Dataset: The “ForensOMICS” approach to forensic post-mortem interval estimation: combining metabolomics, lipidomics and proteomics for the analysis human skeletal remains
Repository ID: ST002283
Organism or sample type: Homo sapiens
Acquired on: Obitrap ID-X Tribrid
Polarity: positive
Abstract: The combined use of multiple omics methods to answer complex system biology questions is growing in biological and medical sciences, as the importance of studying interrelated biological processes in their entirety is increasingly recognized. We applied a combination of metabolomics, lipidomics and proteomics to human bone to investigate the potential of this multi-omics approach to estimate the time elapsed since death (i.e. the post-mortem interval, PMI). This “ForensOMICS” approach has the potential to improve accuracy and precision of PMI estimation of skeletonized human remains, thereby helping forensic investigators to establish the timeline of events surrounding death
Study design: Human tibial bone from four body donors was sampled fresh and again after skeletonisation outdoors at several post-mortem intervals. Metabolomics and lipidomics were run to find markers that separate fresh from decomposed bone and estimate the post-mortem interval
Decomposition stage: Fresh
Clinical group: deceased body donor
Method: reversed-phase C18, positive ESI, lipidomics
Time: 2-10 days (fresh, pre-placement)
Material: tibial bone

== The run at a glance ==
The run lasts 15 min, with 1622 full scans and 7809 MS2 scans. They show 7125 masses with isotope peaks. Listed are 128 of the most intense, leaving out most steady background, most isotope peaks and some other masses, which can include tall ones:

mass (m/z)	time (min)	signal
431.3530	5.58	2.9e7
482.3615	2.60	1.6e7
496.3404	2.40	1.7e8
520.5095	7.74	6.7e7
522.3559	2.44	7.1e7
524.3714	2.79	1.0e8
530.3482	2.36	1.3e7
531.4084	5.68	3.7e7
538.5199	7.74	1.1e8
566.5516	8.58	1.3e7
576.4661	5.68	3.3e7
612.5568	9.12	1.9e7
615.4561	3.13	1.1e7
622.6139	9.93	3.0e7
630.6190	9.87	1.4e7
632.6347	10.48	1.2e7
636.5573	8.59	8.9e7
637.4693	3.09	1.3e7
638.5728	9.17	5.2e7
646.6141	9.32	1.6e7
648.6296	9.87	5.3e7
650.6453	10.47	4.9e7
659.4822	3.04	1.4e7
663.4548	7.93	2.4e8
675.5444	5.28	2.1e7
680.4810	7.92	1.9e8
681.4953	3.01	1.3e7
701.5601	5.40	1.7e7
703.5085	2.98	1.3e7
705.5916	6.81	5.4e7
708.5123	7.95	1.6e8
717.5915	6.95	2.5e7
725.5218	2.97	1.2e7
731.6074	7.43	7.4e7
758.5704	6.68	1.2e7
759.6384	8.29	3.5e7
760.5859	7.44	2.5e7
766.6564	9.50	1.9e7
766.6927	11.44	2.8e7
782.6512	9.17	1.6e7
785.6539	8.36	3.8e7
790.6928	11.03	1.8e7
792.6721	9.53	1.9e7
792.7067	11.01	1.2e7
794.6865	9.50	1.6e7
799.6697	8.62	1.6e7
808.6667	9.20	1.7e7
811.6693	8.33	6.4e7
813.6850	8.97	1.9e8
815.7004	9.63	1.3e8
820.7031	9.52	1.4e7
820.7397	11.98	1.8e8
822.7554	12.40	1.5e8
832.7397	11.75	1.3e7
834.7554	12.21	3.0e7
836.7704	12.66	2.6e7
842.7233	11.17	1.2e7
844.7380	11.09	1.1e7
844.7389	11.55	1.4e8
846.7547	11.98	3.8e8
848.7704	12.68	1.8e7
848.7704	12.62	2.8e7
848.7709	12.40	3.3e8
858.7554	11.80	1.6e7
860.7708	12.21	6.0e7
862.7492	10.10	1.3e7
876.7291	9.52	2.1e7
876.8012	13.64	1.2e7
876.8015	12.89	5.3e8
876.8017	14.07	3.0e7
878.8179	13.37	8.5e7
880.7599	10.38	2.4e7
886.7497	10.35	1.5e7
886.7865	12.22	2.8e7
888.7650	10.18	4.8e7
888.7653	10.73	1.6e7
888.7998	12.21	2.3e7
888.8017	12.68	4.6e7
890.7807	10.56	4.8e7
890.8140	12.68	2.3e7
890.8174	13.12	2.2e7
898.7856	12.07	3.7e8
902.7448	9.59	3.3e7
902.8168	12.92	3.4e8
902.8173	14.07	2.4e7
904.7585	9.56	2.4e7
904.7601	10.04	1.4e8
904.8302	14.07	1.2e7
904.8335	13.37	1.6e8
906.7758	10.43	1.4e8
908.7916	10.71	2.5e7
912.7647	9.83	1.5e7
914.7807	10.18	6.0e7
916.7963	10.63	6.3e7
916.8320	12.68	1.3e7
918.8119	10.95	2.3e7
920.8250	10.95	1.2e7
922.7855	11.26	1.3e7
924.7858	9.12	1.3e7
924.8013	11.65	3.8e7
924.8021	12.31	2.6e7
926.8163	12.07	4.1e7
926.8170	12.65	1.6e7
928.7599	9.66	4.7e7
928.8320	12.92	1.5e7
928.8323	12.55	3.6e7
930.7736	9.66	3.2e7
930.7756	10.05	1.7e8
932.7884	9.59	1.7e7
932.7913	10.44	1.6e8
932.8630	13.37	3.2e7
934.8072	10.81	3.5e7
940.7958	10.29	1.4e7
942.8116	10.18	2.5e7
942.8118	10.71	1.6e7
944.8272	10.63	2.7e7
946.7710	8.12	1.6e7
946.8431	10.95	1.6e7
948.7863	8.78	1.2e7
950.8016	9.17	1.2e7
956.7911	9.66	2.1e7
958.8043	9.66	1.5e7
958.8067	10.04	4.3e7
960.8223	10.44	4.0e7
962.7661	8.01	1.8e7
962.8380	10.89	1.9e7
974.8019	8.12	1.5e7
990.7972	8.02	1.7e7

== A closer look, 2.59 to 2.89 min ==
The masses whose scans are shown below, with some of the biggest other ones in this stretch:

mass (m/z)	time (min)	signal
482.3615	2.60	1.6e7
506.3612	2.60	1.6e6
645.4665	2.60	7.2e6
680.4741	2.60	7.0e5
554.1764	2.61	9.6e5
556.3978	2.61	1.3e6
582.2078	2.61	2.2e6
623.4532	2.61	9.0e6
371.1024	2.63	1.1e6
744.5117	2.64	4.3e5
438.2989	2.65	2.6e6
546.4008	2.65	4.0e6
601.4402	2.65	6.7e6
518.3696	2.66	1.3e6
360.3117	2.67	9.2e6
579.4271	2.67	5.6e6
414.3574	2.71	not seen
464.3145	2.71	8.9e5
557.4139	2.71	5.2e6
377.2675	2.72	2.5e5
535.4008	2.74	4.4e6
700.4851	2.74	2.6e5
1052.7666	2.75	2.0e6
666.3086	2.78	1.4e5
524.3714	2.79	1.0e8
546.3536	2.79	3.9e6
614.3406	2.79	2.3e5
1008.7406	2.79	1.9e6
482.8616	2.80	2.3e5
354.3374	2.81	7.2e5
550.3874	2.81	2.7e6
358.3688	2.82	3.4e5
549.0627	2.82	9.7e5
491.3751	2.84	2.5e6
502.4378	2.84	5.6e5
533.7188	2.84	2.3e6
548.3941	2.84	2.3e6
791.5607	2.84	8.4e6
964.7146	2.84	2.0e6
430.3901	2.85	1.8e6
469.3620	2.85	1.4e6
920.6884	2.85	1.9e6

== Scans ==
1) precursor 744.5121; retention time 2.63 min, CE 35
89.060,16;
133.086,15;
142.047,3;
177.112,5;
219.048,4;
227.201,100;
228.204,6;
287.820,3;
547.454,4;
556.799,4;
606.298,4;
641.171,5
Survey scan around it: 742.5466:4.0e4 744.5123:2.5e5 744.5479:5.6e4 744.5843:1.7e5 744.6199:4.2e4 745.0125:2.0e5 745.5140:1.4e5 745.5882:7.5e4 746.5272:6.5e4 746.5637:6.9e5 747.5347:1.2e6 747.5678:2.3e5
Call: [M+NH4]+ of C36H70O14; a weak lead is CCCCCCCCCCCC(=O)OCCOCCOCCOCCOCCOCCOCCOCCOCCOCCOCCOC(C)=O or something close to it. (p = 0.69) The spectrum may be mixed.
Peak assignments: 89.060 = C4H9O2+ | 133.086 = C6H13O3+ | 177.112 = C8H17O4+ | 227.201 = C14H27O2+

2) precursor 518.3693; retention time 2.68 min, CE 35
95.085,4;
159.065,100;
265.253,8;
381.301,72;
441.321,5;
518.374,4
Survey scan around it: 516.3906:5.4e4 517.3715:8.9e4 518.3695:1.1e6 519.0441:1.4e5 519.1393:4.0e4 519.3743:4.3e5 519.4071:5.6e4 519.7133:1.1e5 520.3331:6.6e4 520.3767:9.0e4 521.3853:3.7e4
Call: C27H52NO8+; most likely C27H48O8 as [M+NH4]+. No structure assigned. (p = 1.00).
Ranked candidates for C27H48O8 [M+NH4]+: 2,3-diacetyloxypropyl 12-acetyloxyoctadecanoate, CCCCCCC(CCCCCCCCCCC(=O)OCC(COC(C)=O)OC(C)=O)OC(C)=O 0.45 | 1,3-diacetyloxypropan-2-yl 12-acetyloxyoctadecanoate, CCCCCCC(CCCCCCCCCCC(=O)OC(COC(C)=O)COC(C)=O)OC(C)=O 0.07 | CCCCCCCC(CCCCCCCCCC(=O)OCC(COC(C)=O)OC(C)=O)OC(C)=O 0.06 | 2,3-diacetyloxypropyl 9-acetyloxyoctadecanoate, CCCCCCCCCC(CCCCCCCC(=O)OCC(COC(C)=O)OC(C)=O)OC(C)=O 0.04 | 1,3-diacetyloxypropan-2-yl 10-acetyloxyoctadecanoate, CCCCCCCCC(CCCCCCCCC(=O)OC(COC(C)=O)COC(C)=O)OC(C)=O 0.03 | not listed 0.35
Peak assignments: 159.065 = C7H11O4+ | 265.253 = C18H33O+ | 381.301 = C23H41O4+ | 441.321 = C25H45O6+ (C2H7NO2 lost) | 518.374 = C27H52NO8+ precursor

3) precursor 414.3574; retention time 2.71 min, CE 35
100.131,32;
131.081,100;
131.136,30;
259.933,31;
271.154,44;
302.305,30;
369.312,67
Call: Tentative composition C24H48NO4+. A better scan would help confirm this. Some main peaks are unassigned, so the spectrum may be mixed.

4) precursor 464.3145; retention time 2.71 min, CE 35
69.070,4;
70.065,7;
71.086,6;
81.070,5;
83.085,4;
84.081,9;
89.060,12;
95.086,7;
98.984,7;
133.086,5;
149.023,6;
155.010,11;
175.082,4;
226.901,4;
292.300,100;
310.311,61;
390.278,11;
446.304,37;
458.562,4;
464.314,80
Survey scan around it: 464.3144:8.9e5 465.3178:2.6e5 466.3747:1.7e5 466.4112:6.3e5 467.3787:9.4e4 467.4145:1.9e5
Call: [M+H]+ of C23H46NO6P. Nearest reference: LPE O-18:2; the fit is partial. The chain is known only by its carbons and double bonds.
Peak assignments: 70.065 = C4H8N+ | 71.086 = C5H11+ | 81.070 = C6H9+ | 83.085 = C6H11+ | 84.081 = C5H10N+ | 95.086 = C7H11+ | 98.984 = H4O4P+ | 155.010 = C3H8O5P+ | 292.300 = C20H38N+ | 310.311 = C20H40NO+ | 390.278 = C20H41NO4P+ (C3H6O2 lost) | 464.314 = C23H47NO6P+ precursor

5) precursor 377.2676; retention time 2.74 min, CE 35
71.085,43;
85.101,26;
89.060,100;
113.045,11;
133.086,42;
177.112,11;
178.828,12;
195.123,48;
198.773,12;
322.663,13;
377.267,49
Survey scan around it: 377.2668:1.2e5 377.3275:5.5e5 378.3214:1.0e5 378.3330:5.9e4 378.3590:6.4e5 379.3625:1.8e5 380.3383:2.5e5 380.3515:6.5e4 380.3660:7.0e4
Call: Fragments with one fitting formula: 133.086 C6H13O3+, 89.060 C4H9O2+, 85.101 C6H13+, 71.085 C5H11+. Often a marker: 133.086 (polyethylene glycol unit), 89.060 (polyethylene glycol unit); isomers are possible. The spectrum may be mixed.

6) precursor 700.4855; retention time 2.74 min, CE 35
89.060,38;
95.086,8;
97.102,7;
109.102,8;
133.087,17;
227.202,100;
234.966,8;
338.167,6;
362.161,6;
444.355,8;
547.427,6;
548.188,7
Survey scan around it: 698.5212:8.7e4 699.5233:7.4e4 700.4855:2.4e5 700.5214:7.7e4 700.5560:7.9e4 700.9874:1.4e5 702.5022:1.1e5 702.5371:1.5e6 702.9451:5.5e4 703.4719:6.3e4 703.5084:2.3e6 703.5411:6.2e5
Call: Composition C34H70NO13+; not identified further. A better scan would help confirm this. The spectrum may be mixed.

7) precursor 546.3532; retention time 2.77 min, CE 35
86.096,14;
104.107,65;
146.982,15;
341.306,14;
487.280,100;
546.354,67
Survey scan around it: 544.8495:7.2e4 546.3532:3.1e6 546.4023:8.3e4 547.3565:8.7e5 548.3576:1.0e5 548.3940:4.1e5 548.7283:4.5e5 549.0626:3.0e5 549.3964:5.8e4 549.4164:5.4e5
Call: C26H54NO7P, seen as [M+Na]+: LPC 18:0.
Peak assignments: 86.096 = C5H12N+ | 104.107 = C5H14NO+ | 146.982 = C2H5NaO4P+ | 341.306 = C21H41O3+ | 487.280 = C23H45NaO7P+ (C3H9N lost) | 546.354 = C26H54NNaO7P+ precursor

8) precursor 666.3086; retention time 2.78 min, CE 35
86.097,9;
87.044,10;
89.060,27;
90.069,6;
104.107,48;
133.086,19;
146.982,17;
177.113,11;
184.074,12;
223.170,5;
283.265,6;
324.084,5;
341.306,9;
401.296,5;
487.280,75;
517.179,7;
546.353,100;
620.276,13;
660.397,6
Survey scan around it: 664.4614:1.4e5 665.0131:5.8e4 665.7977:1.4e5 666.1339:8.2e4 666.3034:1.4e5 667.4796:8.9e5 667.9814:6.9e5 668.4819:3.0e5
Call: Fragments with one fitting formula: 133.086 C6H13O3+, 104.107 C5H14NO+, 89.060 C4H9O2+, 87.044 C4H7O2+, 86.097 C5H12N+. Often a marker: 133.086 (polyethylene glycol unit), 104.107 (choline), 89.060 (polyethylene glycol unit); isomers are possible. The spectrum may be mixed.

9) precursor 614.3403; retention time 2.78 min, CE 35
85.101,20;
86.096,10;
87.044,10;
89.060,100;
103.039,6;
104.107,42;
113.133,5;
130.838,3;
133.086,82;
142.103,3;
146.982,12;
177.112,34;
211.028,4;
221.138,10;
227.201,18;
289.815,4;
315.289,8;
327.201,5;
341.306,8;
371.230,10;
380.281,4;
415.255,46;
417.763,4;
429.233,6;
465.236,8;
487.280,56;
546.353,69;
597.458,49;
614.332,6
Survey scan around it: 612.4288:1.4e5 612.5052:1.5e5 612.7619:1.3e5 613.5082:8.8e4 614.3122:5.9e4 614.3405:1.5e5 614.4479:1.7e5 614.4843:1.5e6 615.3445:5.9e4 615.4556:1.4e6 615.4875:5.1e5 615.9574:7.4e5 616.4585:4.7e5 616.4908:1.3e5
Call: Fragments with one fitting formula: 133.086 C6H13O3+, 104.107 C5H14NO+, 103.039 C4H7O3+, 89.060 C4H9O2+, 87.044 C4H7O2+, 86.096 C5H12N+, 85.101 C6H13+. Often a marker: 133.086 (polyethylene glycol unit), 104.107 (choline), 89.060 (polyethylene glycol unit); isomers are possible. The spectrum may be mixed.

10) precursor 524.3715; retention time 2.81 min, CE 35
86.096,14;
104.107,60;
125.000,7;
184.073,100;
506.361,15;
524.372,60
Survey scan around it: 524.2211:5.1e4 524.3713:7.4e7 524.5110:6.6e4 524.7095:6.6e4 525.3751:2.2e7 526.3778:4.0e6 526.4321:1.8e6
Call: Comes out with scan 7, and together they fit one molecule, C26H54NO7P, as [M+Na]+ there and [M+H]+ here. LPC 18:0, C26H54NO7P, [M+H]+; lysophosphatidylcholine by its class-specific fragments.
Peak assignments: 86.096 = C5H12N+ | 104.107 = C5H14NO+ | 125.000 = C2H6O4P+ | 184.073 = C5H15NO4P+ | 506.361 = C26H53NO6P+ (H2O lost) | 524.372 = C26H55NO7P+ precursor

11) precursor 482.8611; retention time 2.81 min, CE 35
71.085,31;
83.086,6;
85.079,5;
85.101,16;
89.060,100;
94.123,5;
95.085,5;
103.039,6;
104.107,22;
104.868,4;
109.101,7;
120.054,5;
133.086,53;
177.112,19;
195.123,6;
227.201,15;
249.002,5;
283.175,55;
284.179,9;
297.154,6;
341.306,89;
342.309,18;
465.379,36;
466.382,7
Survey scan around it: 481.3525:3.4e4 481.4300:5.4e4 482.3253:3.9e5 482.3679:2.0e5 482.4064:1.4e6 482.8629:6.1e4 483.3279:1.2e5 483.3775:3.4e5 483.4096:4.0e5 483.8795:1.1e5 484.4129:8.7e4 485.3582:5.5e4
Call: Fragments with one fitting formula: 133.086 C6H13O3+, 109.101 C8H13+, 104.107 C5H14NO+, 103.039 C4H7O3+, 95.085 C7H11+, 89.060 C4H9O2+, 85.101 C6H13+, 83.086 C6H11+, 71.085 C5H11+. Often a marker: 133.086 (polyethylene glycol unit), 104.107 (choline), 89.060 (polyethylene glycol unit); isomers are possible. The spectrum may be mixed.

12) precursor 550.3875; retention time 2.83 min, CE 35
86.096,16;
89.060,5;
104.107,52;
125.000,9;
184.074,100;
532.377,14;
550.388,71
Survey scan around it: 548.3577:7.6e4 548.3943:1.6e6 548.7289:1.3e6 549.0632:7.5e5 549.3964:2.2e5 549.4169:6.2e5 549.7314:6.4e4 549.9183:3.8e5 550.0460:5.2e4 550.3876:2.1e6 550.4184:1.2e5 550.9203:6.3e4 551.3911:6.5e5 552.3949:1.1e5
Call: lysophosphatidylcholine; LPC 20:1; C28H56NO7P; [M+H]+. Double-bond position and branching are not determined.
Peak assignments: 86.096 = C5H12N+ | 104.107 = C5H14NO+ | 125.000 = C2H6O4P+ | 184.074 = C5H15NO4P+ | 532.377 = C28H55NO6P+ (H2O lost) | 550.388 = C28H57NO7P+ precursor

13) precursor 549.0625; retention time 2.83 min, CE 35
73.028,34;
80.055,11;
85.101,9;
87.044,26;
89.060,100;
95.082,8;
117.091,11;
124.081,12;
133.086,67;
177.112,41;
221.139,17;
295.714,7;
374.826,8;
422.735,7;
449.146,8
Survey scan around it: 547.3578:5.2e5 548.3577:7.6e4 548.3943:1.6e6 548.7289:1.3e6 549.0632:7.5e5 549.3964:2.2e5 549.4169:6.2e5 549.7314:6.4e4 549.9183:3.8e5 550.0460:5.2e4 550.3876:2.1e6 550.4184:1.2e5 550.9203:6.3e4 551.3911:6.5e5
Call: Fragments with one fitting formula: 133.086 C6H13O3+, 117.091 C6H13O2+, 89.060 C4H9O2+, 87.044 C4H7O2+, 85.101 C6H13+, 73.028 C3H5O2+. Often a marker: 133.086 (polyethylene glycol unit), 89.060 (polyethylene glycol unit); isomers are possible. The spectrum may be mixed.

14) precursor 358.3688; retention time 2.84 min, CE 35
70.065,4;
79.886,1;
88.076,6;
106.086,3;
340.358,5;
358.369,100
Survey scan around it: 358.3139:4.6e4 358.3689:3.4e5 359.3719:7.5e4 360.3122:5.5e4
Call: Composition C22H48NO2+; not identified further. (p = 1.00).
Peak assignments: 340.358 = C22H46NO+ (H2O lost) | 358.369 = C22H48NO2+ precursor

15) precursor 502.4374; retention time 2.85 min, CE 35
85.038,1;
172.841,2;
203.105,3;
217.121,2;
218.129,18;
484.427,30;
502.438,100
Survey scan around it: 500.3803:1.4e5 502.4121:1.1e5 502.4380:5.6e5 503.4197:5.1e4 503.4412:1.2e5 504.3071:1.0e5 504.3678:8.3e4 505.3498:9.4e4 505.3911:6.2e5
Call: Formula C31H55N3O2 ([M+H]+), rings plus double bonds: 6. No structure assigned.
Peak assignments: 203.105 = C11H13N3O+• | 218.129 = C12H16N3O+ | 484.427 = C31H54N3O+ (H2O lost) | 502.438 = C31H56N3O2+ precursor

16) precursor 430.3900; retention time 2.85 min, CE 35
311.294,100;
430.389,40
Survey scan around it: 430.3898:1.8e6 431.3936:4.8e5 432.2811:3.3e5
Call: Composition C25H52NO4+; not identified further. (p = 0.93). Class: Fatty Acyls.
Ranked candidates for C25H52NO4 [M]+: bis(2-hydroxyethyl)-methyl-(2-octadecanoyloxyethyl)azanium, CCCCCCCCCCCCCCCCCC(=O)OCC[N+](C)(CCO)CCO 0.36 | not listed 0.64
Peak assignments: 311.294 = C20H39O2+ | 430.389 = C25H52NO4+ precursor

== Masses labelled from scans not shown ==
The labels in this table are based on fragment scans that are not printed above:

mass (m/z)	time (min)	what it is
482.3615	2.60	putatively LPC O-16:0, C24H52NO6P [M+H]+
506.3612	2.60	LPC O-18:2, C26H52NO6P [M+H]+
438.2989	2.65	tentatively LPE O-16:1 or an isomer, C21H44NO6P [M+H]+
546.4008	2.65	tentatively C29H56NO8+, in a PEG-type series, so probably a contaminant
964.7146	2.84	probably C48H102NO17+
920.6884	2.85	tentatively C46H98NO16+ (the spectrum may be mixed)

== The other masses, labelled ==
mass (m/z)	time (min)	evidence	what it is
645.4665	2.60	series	likely an ethoxylated polymer, one of a series with steps of C2H4O
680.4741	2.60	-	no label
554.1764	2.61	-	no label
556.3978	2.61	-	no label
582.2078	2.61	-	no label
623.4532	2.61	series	likely an ethoxylated polymer, one of a series with steps of C2H4O
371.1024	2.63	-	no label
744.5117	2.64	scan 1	tentatively CCCCCCCCCCCC(=O)OCCOCCOCCOCCOCCOCCOCCOCCOCCOCCOCCOC(C)=O or an isomer, C36H70O14 [M+NH4]+ (the spectrum may be mixed), usually a lab contaminant
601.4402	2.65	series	likely an ethoxylated polymer, one of a series with steps of C2H4O
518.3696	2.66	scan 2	probably C27H48O8 [M+NH4]+
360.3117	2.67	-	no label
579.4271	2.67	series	likely an ethoxylated polymer, one of a series with steps of C2H4O
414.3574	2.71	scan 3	tentatively C24H48NO4+ (the spectrum may be mixed) (not in the survey scan, so doubtful)
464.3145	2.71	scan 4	tentatively LPE O-18:2 or an isomer, C23H46NO6P [M+H]+
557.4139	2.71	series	likely an ethoxylated polymer, one of a series with steps of C2H4O
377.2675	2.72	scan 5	no label
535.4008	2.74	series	likely an ethoxylated polymer, one of a series with steps of C2H4O
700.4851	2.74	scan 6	probably C34H70NO13+ (the spectrum may be mixed)
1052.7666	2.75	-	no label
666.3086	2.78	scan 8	no label
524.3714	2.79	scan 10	LPC 18:0, C26H54NO7P [M+H]+
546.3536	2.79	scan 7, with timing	probably [M+Na]+ of the molecule that gives 524.3714 (LPC 18:0)
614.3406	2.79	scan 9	no label
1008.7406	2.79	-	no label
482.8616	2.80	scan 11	no label
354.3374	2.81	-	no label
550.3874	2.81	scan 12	LPC 20:1, C28H56NO7P [M+H]+
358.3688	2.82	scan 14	C22H48NO2+
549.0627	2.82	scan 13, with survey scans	probably an isotope peak of 548.3941
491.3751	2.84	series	likely an ethoxylated polymer, one of a series with steps of C2H4O
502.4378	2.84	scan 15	probably C31H55N3O2 [M+H]+
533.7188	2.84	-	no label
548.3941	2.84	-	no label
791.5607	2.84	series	likely an ethoxylated polymer, one of a series with steps of C2H4O
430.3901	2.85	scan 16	C25H52NO4+
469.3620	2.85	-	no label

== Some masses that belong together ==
- At 2.79 min, 2 masses probably come from one molecule, LPC 18:0 (C26H54NO7P): 524.3714 [M+H]+ and 546.3536 [M+Na]+.